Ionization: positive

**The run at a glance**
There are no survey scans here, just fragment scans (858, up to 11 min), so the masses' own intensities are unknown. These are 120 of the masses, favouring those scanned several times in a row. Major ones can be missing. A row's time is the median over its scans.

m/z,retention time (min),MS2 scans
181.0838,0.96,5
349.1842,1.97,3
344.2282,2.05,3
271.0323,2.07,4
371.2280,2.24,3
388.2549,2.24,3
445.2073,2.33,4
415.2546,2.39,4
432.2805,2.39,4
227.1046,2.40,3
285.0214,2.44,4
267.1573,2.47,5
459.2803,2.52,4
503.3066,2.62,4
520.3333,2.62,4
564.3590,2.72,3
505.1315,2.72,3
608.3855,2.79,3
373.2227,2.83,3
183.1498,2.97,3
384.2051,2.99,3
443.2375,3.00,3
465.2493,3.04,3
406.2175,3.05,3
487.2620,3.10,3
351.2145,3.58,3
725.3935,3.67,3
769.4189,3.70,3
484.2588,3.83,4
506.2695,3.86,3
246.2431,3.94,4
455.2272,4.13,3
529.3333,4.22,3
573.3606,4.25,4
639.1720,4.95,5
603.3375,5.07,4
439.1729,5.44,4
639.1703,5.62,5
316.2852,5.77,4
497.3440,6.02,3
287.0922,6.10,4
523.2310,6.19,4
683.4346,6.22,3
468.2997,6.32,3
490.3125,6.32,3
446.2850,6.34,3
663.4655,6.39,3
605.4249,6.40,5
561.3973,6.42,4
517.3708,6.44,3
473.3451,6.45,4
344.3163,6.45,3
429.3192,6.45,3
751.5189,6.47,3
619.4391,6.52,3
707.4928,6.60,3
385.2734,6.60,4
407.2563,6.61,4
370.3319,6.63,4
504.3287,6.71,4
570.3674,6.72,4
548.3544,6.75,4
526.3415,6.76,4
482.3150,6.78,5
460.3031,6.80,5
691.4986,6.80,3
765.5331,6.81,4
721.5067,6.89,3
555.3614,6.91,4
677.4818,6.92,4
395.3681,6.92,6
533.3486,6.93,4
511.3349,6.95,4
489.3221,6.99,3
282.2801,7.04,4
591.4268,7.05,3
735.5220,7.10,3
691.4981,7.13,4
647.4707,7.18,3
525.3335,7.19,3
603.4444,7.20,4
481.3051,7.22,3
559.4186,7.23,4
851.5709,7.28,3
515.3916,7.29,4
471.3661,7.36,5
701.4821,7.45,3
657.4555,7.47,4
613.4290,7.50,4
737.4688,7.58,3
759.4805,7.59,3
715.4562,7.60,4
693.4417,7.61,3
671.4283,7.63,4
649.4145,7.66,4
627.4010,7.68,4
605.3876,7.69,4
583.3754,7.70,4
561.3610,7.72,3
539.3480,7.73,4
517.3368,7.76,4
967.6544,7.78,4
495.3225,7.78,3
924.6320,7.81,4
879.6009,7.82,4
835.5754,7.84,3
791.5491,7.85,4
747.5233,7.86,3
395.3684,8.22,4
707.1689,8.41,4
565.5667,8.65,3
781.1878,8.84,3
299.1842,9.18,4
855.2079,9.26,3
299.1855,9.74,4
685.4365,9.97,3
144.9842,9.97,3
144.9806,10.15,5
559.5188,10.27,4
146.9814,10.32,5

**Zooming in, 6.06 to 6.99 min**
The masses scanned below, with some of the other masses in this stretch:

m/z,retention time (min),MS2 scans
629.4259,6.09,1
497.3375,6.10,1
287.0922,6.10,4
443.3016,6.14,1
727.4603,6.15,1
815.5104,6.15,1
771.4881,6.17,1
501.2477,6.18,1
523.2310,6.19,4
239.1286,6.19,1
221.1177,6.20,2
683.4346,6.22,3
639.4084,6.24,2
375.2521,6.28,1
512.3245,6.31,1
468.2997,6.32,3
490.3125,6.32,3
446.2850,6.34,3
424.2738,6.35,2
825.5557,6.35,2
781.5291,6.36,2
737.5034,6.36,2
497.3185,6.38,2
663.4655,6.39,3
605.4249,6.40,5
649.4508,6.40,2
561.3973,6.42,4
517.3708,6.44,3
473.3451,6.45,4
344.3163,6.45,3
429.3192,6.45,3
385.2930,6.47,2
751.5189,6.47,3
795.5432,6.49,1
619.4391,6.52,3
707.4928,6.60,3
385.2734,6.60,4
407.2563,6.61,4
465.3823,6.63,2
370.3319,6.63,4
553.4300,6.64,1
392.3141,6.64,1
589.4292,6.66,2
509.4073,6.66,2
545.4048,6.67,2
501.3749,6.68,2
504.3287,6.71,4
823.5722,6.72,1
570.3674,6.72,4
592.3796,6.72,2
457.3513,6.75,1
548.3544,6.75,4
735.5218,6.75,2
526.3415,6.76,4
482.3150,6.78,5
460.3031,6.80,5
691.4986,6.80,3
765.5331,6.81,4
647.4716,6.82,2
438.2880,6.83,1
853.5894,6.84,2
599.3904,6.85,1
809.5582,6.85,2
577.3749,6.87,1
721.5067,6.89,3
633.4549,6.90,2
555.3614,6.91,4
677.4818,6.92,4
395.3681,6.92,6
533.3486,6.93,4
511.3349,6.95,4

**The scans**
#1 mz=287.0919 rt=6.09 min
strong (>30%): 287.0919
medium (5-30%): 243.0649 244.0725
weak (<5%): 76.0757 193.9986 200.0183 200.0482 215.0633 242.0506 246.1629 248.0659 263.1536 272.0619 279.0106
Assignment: Tentatively Lichexanthone, COc1cc(C)c2c(=O)c3c(O)cc(OC)cc3oc2c1 (C16H14O5, [M+H]+).
Assigned peaks:
- m/z 243.0649 C14H11O4+ (C2H4O lost)
- m/z 244.0725 C14H12O4+•
- m/z 287.0919 C16H15O5+ (precursor)
Ranked candidates for C16H14O5 [M+H]+:
- Lichexanthone, COc1cc(C)c2c(=O)c3c(O)cc(OC)cc3oc2c1 (0.50)
- 7-hydroxy-3-(hydroxymethyl)-1-methoxy-6-methylxanthen-9-one, COc1cc(CO)cc2oc3cc(C)c(O)cc3c(=O)c12 (0.05)
- something else (0.45)

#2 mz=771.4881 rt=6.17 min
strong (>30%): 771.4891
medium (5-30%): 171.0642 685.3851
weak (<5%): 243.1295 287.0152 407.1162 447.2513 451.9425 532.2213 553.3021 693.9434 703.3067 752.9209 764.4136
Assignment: Tentative composition C41H71O13+. This scan alone may not settle the call.

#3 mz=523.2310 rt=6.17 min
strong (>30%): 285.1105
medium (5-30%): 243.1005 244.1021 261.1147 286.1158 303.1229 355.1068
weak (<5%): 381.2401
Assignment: Likely formula C28H36O8 ([M+Na]+, ion C28H36NaO8+).
Assigned peaks:
- m/z 243.1005 C15H15O3+
- m/z 303.1229 C17H19O5+

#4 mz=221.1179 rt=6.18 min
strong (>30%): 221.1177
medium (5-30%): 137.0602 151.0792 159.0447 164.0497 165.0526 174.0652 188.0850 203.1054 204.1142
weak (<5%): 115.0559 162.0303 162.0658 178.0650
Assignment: Tentative composition C13H17O3+.

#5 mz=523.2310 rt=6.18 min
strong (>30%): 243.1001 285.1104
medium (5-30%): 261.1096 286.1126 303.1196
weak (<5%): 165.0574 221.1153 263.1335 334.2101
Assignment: Ion formula C28H36NaO8+; adduct and structure open.
Assigned peaks:
- m/z 221.1153 C11H18NaO3+
- m/z 243.1001 C15H15O3+
- m/z 261.1096 C13H18NaO4+
- m/z 303.1196 C15H20NaO5+

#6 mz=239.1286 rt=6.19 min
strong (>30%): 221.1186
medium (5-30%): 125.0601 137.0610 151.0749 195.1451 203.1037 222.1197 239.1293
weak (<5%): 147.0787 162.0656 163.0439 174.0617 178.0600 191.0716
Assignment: Tentative composition C13H19O4+.

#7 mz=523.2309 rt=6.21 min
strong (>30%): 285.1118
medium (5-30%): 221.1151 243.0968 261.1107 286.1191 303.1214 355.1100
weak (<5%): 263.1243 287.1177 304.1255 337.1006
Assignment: Ion formula C28H36NaO8+; adduct and structure open.
Assigned peaks:
- m/z 221.1151 C11H18NaO3+
- m/z 261.1107 C15H17O4+
- m/z 285.1118 C17H17O4+
- m/z 286.1191 C17H18O4+•
- m/z 303.1214 C17H19O5+

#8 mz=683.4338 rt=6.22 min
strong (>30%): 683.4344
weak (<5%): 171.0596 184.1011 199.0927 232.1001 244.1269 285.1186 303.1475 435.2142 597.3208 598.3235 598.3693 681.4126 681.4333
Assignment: Tentative composition C37H63O11+. This scan alone may not settle the call.

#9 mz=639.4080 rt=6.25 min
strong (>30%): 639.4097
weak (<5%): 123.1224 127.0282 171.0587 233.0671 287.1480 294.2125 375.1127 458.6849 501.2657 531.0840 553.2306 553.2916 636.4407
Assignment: Tentative composition C33H60NaO10+. This scan alone may not settle the call.

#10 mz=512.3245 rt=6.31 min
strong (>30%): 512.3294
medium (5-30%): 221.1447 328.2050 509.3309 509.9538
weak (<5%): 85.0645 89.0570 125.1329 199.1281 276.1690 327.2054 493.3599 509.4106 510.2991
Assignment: Small ions: 125.1329 C9H17+, 85.0645 C5H9O+. No formula scored well. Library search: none.

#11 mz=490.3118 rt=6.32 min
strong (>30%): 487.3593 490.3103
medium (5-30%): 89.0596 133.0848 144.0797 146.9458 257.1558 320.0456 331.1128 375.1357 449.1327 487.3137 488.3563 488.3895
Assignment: Small ions: 89.0596 C4H9O2+. No formula scored well. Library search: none.

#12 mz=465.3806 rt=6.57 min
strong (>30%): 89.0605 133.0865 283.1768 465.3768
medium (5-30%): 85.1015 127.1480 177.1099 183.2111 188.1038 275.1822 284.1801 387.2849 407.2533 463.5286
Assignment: Likely formula C25H52O7 ([M+H]+, ion C25H53O7+). This scan alone may not settle the call.
Assigned peaks:
- m/z 85.1015 C6H13+
- m/z 127.1480 C9H19+
- m/z 183.2111 C13H27+
- m/z 465.3768 C25H53O7+ (precursor)
Ranked candidates for C25H52O7 [M+H]+:
- CCCCCCCCCCCCCOCCOCCOCCOCCOCCOCCO (0.22)
- CC(C)CCCCCCCCCCOCCOCCOCCOCCOCCOCCO (0.04)
- something else (0.74)

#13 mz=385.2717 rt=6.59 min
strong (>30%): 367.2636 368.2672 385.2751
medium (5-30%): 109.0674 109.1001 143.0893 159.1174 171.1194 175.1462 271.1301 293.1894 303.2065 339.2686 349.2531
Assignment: No formula scored well. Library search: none.

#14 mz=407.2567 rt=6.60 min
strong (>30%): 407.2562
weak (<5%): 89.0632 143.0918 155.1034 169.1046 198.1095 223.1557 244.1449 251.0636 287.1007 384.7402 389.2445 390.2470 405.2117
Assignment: Ion formula C25H36NaO3+; adduct and structure open. Another ion of the same compound would help confirm this.

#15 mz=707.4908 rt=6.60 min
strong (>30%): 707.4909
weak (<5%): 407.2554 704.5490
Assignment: Tentative composition C35H72NaO12+. Another ion of the same compound would help confirm this.

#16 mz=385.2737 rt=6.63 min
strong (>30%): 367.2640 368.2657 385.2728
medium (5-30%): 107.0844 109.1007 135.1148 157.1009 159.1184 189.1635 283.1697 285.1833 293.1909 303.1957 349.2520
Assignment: Ion formula C25H37O3+; adduct and structure open.
Assigned peaks:
- m/z 107.0844 C8H11+
- m/z 109.1007 C8H13+
- m/z 157.1009 C12H13+
- m/z 189.1635 C14H21+ (C11H16O3 lost)
- m/z 283.1697 C19H23O2+ (C6H14O lost)
- m/z 285.1833 C19H25O2+ (C6H12O lost)
- m/z 303.1957 C19H27O3+ (C6H10 lost)
- m/z 349.2520 C25H33O+ (2 H2O lost)
- m/z 367.2640 C25H35O2+ (H2O lost)
- m/z 385.2728 C25H37O3+ (precursor)

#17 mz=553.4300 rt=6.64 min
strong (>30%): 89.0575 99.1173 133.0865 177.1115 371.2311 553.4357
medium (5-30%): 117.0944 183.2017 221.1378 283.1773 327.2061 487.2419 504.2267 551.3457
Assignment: Small ions: 99.1173 C7H15+. No formula scored well. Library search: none.

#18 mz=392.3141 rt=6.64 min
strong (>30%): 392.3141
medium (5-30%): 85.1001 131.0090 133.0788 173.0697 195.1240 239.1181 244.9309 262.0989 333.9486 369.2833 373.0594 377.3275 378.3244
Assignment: Tentative composition C24H42NO3+. This scan alone may not settle the call.

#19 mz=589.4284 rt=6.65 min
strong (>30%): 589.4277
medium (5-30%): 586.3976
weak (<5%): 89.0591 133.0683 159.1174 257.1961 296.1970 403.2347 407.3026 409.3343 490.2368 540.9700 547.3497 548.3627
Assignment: Tentative composition C30H62NaO9+. This scan alone may not settle the call.

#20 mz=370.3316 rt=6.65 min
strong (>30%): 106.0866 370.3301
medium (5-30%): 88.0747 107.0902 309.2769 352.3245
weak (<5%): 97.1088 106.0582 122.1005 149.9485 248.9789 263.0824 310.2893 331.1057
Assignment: Ion formula C22H44NO3+; adduct and structure open. This scan alone may not settle the call.
Assigned peaks:
- m/z 88.0747 C4H10NO+
- m/z 106.0866 C4H12NO2+
- m/z 309.2769 C20H37O2+ (C2H7NO lost)
- m/z 370.3301 C22H44NO3+ (precursor)

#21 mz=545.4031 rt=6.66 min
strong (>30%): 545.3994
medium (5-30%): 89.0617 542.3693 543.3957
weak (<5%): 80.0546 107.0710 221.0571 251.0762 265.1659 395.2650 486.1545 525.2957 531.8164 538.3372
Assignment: Tentative composition C28H58NaO8+. This scan alone may not settle the call.

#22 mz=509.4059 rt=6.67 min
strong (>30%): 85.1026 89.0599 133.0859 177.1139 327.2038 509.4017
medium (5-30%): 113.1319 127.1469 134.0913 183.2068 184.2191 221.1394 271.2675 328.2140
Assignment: Tentative composition C27H57O8+. This scan alone may not settle the call.

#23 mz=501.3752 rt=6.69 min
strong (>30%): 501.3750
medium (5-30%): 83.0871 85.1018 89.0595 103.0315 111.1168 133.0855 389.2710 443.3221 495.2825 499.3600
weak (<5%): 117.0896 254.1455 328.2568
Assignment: Tentative composition C26H54NaO7+. This scan alone may not settle the call.

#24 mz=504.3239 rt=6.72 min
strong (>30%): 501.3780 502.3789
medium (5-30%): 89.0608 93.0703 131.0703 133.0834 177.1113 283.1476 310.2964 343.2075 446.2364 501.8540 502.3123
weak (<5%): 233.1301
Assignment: Small ions: 131.0703 C6H11O3+, 93.0703 C7H9+. No formula scored well. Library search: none.

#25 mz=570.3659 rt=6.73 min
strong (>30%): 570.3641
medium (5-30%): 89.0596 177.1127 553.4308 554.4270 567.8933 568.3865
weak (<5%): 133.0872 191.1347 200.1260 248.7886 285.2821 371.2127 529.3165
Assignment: Small ions: 89.0596 C4H9O2+. No formula scored well. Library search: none.

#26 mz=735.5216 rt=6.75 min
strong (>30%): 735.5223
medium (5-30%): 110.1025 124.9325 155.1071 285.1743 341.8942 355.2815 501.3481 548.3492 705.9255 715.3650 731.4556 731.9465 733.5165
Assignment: Tentative composition C37H76NaO12+. Another ion of the same compound would help confirm this.

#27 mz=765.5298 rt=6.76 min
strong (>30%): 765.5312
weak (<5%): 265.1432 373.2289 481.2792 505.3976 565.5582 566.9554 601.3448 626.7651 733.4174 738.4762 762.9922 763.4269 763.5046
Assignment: Tentative composition C38H78NaO13+. Another ion of the same compound would help confirm this.

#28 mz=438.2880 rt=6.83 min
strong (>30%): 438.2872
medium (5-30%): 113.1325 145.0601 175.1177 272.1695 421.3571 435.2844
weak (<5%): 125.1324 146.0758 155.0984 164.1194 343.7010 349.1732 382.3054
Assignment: Small ions: 145.0601 C5H9N2O3+, 125.1324 C9H17+, 113.1325 C8H17+. No formula scored well. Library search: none.

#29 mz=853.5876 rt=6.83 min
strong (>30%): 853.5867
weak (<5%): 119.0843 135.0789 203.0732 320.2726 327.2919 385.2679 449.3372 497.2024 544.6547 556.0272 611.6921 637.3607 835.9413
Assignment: Tentative composition C42H86NaO15+. Another ion of the same compound would help confirm this.

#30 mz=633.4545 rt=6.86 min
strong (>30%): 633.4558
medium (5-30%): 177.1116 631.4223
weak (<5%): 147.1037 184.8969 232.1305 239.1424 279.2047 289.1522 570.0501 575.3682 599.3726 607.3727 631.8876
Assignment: Tentative composition C32H66NaO10+. Another ion of the same compound would help confirm this.

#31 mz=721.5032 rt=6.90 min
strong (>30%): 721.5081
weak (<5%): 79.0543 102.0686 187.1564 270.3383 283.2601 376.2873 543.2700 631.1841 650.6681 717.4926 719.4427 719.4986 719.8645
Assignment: Tentative composition C36H74NaO12+. Another ion of the same compound would help confirm this.

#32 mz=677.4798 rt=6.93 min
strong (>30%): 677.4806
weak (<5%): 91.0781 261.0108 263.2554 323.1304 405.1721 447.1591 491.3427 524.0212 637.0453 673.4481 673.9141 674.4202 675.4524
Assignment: Ion formula C34H70NaO11+; adduct and structure open. Another ion of the same compound would help confirm this.

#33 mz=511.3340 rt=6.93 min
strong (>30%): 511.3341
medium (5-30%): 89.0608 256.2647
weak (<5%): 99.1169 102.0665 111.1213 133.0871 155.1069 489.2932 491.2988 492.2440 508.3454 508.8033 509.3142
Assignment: Small ions: 155.1069 C9H15O2+, 99.1169 C7H15+. No formula scored well. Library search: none.

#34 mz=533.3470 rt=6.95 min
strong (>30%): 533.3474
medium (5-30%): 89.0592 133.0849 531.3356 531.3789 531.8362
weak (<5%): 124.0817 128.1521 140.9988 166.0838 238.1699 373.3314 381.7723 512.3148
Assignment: Small ions: 89.0592 C4H9O2+. No formula scored well. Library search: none.

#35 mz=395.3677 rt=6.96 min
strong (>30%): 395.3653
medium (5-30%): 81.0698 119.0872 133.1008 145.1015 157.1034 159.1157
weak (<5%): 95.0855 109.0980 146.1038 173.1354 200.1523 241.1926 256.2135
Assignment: Ion formula C29H47+; adduct and structure open.

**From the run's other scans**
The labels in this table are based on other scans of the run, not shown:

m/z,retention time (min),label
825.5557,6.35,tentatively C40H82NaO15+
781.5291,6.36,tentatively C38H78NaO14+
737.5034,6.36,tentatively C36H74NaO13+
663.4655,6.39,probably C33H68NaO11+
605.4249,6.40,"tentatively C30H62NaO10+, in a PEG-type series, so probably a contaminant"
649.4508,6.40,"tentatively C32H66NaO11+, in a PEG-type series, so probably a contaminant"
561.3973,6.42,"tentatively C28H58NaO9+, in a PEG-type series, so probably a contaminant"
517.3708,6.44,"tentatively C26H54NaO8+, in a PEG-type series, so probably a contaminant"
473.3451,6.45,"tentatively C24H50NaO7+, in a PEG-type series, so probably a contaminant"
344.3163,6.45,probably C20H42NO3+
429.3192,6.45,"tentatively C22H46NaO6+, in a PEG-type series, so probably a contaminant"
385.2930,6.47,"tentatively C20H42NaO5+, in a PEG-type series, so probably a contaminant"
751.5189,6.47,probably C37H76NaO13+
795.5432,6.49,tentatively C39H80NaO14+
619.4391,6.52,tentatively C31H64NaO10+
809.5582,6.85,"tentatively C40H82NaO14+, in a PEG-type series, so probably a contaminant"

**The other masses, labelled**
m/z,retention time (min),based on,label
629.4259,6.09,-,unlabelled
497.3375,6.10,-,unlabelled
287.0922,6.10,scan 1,"tentatively Lichexanthone, C16H14O5 [M+H]+"
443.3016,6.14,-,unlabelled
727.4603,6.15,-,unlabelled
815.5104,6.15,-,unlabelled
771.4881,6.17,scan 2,tentatively C41H71O13+
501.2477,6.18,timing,probably [M+H]+ of the molecule that gives 523.2310 (C28H36O8)
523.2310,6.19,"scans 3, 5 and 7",probably C28H36O8 [M+Na]+
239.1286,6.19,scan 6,tentatively C13H19O4+
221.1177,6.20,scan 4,tentatively C13H17O3+
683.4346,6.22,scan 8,tentatively C37H63O11+
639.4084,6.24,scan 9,tentatively C33H60NaO10+
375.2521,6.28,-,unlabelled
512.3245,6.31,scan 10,unlabelled
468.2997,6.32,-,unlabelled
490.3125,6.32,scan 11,unlabelled
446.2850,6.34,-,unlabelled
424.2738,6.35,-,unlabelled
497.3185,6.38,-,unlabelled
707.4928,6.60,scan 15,tentatively C35H72NaO12+
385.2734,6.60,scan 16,C25H37O3+
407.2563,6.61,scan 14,probably C25H36NaO3+
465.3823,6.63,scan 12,probably C25H52O7 [M+H]+
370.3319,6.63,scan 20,probably C22H44NO3+
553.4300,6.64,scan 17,unlabelled
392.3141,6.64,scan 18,tentatively C24H42NO3+
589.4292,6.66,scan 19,"tentatively C30H62NaO9+, in a PEG-type series, so probably a contaminant"
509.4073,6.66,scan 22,tentatively C27H57O8+
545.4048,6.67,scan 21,"tentatively C28H58NaO8+, in a PEG-type series, so probably a contaminant"
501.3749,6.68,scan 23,tentatively C26H54NaO7+
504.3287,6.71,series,"likely an ethoxylated polymer, in a series with steps of C2H4O"
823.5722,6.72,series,"likely an ethoxylated polymer, in a series with steps of C2H4O"
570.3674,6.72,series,"likely an ethoxylated polymer, in a series with steps of C2H4O"
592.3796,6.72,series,"likely an ethoxylated polymer, in a series with steps of C2H4O"
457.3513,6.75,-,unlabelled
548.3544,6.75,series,"likely an ethoxylated polymer, in a series with steps of C2H4O"
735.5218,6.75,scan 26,"tentatively C37H76NaO12+, in a PEG-type series, so probably a contaminant"
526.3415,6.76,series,"likely an ethoxylated polymer, in a series with steps of C2H4O"
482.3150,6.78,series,"likely an ethoxylated polymer, in a series with steps of C2H4O"
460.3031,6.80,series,"likely an ethoxylated polymer, in a series with steps of C2H4O"
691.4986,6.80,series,"likely an ethoxylated polymer, in a series with steps of C2H4O"
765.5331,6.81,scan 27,"tentatively C38H78NaO13+, in a PEG-type series, so probably a contaminant"
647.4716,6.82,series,"likely an ethoxylated polymer, in a series with steps of C2H4O"
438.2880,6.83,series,"likely an ethoxylated polymer, in a series with steps of C2H4O"
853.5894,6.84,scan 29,tentatively C42H86NaO15+
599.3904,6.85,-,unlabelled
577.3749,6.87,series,"likely an ethoxylated polymer, in a series with steps of C2H4O"
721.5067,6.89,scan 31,"tentatively C36H74NaO12+, in a PEG-type series, so probably a contaminant"
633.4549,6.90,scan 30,"tentatively C32H66NaO10+, in a PEG-type series, so probably a contaminant"
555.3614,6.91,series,"likely an ethoxylated polymer, in a series with steps of C2H4O"
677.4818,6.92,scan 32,"probably C34H70NaO11+, in a PEG-type series, so probably a contaminant"
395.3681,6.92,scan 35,probably C29H47+
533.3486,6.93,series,"likely an ethoxylated polymer, in a series with steps of C2H4O"
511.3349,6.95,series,"likely an ethoxylated polymer, in a series with steps of C2H4O"

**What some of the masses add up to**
- At 6.19 min, 2 masses probably come from one molecule, C28H36O8: 523.2310 [M+Na]+ and 501.2477 [M+H]+.